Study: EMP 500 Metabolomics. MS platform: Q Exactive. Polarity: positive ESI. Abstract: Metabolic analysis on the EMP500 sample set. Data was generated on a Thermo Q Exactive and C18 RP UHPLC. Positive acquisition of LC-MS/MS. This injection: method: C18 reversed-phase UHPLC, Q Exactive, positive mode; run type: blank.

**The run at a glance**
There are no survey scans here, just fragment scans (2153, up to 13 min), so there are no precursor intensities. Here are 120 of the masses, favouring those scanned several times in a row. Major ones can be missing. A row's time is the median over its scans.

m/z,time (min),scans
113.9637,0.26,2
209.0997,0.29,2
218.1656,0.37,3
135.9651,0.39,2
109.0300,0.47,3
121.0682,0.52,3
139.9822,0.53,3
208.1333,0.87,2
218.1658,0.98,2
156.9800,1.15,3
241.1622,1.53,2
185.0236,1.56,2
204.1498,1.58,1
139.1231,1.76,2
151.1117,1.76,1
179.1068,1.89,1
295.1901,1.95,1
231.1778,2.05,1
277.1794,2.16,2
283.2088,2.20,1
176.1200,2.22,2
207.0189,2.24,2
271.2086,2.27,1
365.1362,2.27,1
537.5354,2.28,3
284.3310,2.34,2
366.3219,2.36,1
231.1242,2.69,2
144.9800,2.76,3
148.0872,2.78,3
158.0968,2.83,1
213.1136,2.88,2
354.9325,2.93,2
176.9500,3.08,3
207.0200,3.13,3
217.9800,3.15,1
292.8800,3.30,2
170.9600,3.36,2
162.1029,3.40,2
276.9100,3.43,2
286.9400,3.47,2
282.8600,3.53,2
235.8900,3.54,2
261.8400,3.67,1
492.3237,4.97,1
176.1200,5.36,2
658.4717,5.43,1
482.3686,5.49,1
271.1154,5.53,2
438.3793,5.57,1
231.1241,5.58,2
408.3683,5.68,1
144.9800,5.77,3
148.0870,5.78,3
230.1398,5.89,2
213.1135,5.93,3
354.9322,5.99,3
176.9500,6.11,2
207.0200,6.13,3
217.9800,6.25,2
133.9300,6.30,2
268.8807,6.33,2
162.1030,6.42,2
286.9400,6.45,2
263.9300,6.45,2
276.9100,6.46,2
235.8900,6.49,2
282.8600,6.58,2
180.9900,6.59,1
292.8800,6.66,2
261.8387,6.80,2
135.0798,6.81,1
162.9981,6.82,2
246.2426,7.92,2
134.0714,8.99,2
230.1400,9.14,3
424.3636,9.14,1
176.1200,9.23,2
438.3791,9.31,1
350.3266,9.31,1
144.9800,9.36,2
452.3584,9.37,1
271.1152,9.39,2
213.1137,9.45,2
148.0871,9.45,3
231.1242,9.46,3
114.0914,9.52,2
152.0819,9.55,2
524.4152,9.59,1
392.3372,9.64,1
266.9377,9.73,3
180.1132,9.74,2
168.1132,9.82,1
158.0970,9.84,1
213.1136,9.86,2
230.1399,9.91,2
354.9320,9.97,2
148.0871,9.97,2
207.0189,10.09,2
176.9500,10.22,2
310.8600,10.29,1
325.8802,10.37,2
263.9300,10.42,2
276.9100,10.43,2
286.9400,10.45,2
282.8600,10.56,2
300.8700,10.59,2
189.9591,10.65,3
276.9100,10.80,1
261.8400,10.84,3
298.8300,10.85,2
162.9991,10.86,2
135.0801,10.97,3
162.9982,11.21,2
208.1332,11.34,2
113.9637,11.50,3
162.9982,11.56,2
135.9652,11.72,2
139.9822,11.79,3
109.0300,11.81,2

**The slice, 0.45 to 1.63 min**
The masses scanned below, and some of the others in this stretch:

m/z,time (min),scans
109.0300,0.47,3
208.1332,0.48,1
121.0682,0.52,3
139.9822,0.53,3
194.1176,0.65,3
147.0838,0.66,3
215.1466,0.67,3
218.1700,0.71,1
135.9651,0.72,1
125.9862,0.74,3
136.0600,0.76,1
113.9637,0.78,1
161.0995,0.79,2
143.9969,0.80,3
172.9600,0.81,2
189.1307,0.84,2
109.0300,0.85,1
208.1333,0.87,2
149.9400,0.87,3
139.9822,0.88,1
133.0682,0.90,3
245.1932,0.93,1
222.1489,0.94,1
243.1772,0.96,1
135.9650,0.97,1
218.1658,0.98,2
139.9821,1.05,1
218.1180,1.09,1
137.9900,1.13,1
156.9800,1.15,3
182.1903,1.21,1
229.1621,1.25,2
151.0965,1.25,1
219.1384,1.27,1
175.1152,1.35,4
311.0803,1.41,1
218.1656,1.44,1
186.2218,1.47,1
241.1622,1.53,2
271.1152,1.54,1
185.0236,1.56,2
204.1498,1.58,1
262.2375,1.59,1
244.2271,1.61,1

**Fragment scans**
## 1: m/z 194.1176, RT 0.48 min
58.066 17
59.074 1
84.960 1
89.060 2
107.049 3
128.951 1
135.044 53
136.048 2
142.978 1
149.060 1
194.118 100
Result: Tentatively (4-carboxyphenyl)methyl-trimethylazanium, C[N+](C)(C)Cc1ccc(C(=O)O)cc1 (C11H16NO2, [M]+). Estimated probability 0.58.
Ranked candidates for C11H16NO2 [M]+:
  (4-carboxyphenyl)methyl-trimethylazanium, C[N+](C)(C)Cc1ccc(C(=O)O)cc1: 58%
  (3-carboxyphenyl)methyl-trimethylazanium, C[N+](C)(C)Cc1cccc(C(=O)O)c1: 6%
  other: 36%

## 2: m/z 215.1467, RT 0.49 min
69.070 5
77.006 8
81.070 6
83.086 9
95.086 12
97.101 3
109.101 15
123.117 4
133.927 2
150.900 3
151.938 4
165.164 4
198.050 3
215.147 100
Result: Ion formula probably C12H23OS+. This spectrum alone may not be enough to confirm it. Estimated probability 0.84.

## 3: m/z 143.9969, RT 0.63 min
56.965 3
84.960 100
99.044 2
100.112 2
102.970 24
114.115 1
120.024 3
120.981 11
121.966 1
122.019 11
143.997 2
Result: Likely inorganic or metal-containing ion. Estimated probability 0.80.

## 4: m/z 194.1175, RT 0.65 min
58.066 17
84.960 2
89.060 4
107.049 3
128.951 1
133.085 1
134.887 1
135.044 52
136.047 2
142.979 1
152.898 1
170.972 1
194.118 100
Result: Tentatively (4-carboxyphenyl)methyl-trimethylazanium, C[N+](C)(C)Cc1ccc(C(=O)O)cc1 (C11H16NO2, [M]+). Estimated probability 0.57.
Ranked candidates for C11H16NO2 [M]+:
  (4-carboxyphenyl)methyl-trimethylazanium, C[N+](C)(C)Cc1ccc(C(=O)O)cc1: 57%
  (3-carboxyphenyl)methyl-trimethylazanium, C[N+](C)(C)Cc1cccc(C(=O)O)c1: 6%
  other: 37%

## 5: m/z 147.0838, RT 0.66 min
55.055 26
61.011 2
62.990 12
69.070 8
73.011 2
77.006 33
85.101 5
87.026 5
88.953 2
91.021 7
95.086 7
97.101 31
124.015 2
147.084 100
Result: Ion C7H15OS+, likely [M+H]+ of C7H14OS; structure open. Estimated probability 0.85.

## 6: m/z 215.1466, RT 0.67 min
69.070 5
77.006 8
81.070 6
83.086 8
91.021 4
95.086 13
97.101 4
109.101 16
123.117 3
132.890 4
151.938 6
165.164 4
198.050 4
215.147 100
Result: Ion formula probably C12H23OS+. This spectrum alone may not be enough to confirm it. Estimated probability 0.84.

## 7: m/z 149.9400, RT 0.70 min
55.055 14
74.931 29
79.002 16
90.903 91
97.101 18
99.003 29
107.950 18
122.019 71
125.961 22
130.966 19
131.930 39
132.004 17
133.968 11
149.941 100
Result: Likely inorganic or metal-containing ion. Estimated probability 0.80.

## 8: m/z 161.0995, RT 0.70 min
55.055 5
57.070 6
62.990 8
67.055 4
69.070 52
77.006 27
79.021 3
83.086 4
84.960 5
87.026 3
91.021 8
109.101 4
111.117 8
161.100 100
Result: Assigned product ions: 77.006 C2H5OS+, 69.070 C5H9+. Ion C8H17OS+, likely [M+H]+ of C8H16OS; structure open. Estimated probability 0.85.
Ranked candidates for C8H16OS [M+H]+:
  1-sulfinyloctane, CCCCCCCC=S=O: 14%
  3-butyl-1-oxido-2,3,4,5-tetrahydrothiophen-1-ium, CCCCC1CC[S+]([O-])C1: 4%
  2,4,6-trimethylthiane 1-oxide, CC1CC(C)S(=O)C(C)C1: 4%
  other: 78%

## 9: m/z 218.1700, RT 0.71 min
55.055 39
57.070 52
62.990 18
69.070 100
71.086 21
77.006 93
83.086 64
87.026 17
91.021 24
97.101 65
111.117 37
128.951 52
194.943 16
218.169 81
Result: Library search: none. No confident formula. Low-mass fragments fit 97.101 C7H13+, 83.086 C6H11+, 69.070 C5H9+, 57.070 C4H9+, 55.055 C4H7+.

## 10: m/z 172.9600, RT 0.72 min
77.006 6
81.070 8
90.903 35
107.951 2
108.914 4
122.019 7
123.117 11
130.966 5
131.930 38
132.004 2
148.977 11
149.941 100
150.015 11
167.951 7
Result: Likely inorganic or metal-containing ion. Estimated probability 0.80.

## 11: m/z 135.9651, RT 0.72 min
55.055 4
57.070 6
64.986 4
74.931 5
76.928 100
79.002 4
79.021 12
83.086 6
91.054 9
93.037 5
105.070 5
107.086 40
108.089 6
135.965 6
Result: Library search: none. No confident formula.

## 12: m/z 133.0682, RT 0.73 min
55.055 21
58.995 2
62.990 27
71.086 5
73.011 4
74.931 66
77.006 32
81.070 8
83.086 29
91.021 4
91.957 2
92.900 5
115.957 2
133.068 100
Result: Ion formula probably C6H13OS+. Estimated probability 0.70.
Ranked candidates for C6H12OS [M+H]+:
  1-sulfinylhexane, CCCCCC=S=O: 9%
  3-methyl-1-sulfinylpentane, CCC(C)CC=S=O: 4%
  other: 87%

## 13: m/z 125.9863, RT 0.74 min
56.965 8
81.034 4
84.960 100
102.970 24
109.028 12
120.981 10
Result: Likely calcium adduct ion: CaC3H4NO2+. Estimated probability 0.65.

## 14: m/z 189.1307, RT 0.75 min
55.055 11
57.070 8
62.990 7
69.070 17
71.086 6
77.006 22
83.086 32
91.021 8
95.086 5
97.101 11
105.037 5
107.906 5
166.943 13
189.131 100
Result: Ion C10H21OS+, likely [M+H]+ of C10H20OS; structure open. Estimated probability 0.73.

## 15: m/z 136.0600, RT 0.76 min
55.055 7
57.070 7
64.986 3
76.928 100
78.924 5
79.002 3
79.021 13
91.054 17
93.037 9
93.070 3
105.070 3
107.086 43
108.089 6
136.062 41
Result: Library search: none. No confident formula. Low-mass fragments fit 57.070 C4H9+.

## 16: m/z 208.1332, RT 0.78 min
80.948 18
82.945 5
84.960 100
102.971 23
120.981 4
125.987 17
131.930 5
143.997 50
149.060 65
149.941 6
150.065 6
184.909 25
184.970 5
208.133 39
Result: Ion formula probably C12H18NO2+. Some main peaks are unassigned, so the spectrum may be mixed.

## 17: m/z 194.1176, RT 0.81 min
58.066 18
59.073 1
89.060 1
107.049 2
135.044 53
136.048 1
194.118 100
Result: Tentatively (4-carboxyphenyl)methyl-trimethylazanium, C[N+](C)(C)Cc1ccc(C(=O)O)cc1 (C11H16NO2, [M]+). Estimated probability 0.58.
Ranked candidates for C11H16NO2 [M]+:
  (4-carboxyphenyl)methyl-trimethylazanium, C[N+](C)(C)Cc1ccc(C(=O)O)cc1: 58%
  (3-carboxyphenyl)methyl-trimethylazanium, C[N+](C)(C)Cc1cccc(C(=O)O)c1: 6%
  other: 36%

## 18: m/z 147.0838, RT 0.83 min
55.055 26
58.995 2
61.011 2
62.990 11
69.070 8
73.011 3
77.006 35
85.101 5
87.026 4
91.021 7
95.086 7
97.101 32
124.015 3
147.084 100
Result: Ion C7H15OS+, likely [M+H]+ of C7H14OS; structure open. Estimated probability 0.85.

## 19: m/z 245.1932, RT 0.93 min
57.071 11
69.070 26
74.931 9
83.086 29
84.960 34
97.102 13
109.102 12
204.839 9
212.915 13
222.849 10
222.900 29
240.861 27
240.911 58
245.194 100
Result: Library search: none. No confident formula. Low-mass fragments fit 97.102 C7H13+, 83.086 C6H11+, 69.070 C5H9+, 57.071 C4H9+.

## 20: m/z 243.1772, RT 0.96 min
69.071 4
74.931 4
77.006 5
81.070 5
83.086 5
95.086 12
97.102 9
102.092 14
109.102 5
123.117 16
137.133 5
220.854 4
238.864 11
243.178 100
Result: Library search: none. No confident formula. Low-mass fragments fit 123.117 C9H15+, 109.102 C8H13+, 97.102 C7H13+, 95.086 C7H11+, 81.070 C6H9+.

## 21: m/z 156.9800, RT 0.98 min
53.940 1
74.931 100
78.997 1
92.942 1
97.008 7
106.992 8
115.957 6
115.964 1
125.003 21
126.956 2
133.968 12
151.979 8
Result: Likely inorganic or metal-containing ion. Estimated probability 0.80.

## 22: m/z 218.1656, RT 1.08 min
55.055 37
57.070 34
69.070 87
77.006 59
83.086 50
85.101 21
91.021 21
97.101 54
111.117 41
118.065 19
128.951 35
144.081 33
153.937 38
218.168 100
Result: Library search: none. No confident formula. Low-mass fragments fit 111.117 C8H15+, 97.101 C7H13+, 83.086 C6H11+, 69.070 C5H9+, 55.055 C4H7+.

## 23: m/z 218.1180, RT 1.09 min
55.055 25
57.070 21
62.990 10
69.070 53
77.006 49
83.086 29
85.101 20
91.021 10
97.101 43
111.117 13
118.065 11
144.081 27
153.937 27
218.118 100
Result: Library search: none. No confident formula. Low-mass fragments fit 144.081 C10H10N+, 97.101 C7H13+, 83.086 C6H11+, 69.070 C5H9+, 55.055 C4H7+.

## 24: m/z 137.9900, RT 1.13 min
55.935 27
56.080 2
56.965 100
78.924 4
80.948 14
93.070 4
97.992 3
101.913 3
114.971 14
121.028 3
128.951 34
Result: Likely inorganic or metal-containing ion. Estimated probability 0.80.

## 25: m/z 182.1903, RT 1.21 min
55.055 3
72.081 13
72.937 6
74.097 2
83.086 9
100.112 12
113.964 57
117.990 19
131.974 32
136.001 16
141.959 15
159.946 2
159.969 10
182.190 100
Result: Peaks explained: 100.112 C6H14N+, 83.086 C6H11+, 72.081 C4H10N+. The ion is C12H24N+. Some main peaks are unassigned, so the spectrum may be mixed.

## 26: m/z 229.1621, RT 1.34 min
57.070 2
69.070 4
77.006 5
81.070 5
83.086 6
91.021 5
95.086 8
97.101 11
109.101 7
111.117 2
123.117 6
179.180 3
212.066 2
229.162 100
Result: Ion C13H25OS+, likely [M+H]+ of C13H24OS; structure open. Estimated probability 0.80.

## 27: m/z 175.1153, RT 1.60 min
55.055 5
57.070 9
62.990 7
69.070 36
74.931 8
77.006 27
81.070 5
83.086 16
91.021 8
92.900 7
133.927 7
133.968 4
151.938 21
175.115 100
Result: Peaks explained: 91.021 C3H7OS+, 83.086 C6H11+, 77.006 C2H5OS+, 69.070 C5H9+, 62.990 CH3OS+, 57.070 C4H9+. Ion formula probably C9H19OS+. Estimated probability 0.55.
Ranked candidates for C9H18OS [M+H]+:
  CCCCCCCCC=S=O (in silico): 13%
  other: 87%

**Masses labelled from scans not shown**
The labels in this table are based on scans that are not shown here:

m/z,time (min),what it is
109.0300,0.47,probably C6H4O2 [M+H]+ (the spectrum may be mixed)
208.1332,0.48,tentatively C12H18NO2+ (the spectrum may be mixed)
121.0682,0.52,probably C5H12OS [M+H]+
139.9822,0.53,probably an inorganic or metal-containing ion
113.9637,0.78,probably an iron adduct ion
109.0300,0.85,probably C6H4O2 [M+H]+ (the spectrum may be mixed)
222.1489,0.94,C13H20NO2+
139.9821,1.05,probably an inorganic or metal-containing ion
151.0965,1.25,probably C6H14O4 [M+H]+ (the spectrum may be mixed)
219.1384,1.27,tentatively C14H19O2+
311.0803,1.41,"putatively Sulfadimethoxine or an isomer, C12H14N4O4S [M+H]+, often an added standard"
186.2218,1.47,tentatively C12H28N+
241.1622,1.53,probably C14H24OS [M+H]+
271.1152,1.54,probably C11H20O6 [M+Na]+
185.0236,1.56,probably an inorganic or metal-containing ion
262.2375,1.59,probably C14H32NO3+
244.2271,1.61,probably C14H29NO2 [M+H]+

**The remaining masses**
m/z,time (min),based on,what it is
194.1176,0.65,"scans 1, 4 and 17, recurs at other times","tentatively (4-carboxyphenyl)methyl-trimethylazanium, C11H16NO2 [M]+, usually a lab contaminant (perhaps background, or a peak's tail)"
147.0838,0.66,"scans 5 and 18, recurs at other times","probably C7H14OS [M+H]+ (perhaps background, or a peak's tail)"
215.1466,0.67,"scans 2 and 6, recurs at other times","tentatively C12H23OS+ (perhaps background, or a peak's tail)"
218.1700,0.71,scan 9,no label
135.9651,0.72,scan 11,no label
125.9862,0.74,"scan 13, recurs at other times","probably a calcium adduct ion (perhaps background, or a peak's tail)"
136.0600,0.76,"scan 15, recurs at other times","no label (perhaps background, or a peak's tail)"
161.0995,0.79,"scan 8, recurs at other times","probably C8H16OS [M+H]+ (perhaps background, or a peak's tail)"
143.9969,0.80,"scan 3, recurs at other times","probably an inorganic or metal-containing ion (perhaps background, or a peak's tail)"
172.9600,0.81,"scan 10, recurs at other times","probably an inorganic or metal-containing ion (perhaps background, or a peak's tail)"
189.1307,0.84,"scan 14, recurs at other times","probably C10H20OS [M+H]+ (perhaps background, or a peak's tail)"
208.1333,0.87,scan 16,tentatively C12H18NO2+ (the spectrum may be mixed)
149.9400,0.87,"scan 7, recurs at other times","probably an inorganic or metal-containing ion (perhaps background, or a peak's tail)"
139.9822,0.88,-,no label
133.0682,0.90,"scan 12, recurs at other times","tentatively C6H13OS+ (perhaps background, or a peak's tail)"
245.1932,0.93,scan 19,no label
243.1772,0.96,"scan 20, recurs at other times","no label (perhaps background, or a peak's tail)"
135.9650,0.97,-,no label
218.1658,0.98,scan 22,no label
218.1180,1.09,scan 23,no label
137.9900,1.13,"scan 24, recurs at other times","probably an inorganic or metal-containing ion (perhaps background, or a peak's tail)"
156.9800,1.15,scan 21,probably an inorganic or metal-containing ion
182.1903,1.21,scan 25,probably C12H24N+ (the spectrum may be mixed)
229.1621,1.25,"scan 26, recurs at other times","probably C13H24OS [M+H]+ (perhaps background, or a peak's tail)"
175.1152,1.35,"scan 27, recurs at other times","tentatively C9H19OS+ (perhaps background, or a peak's tail)"
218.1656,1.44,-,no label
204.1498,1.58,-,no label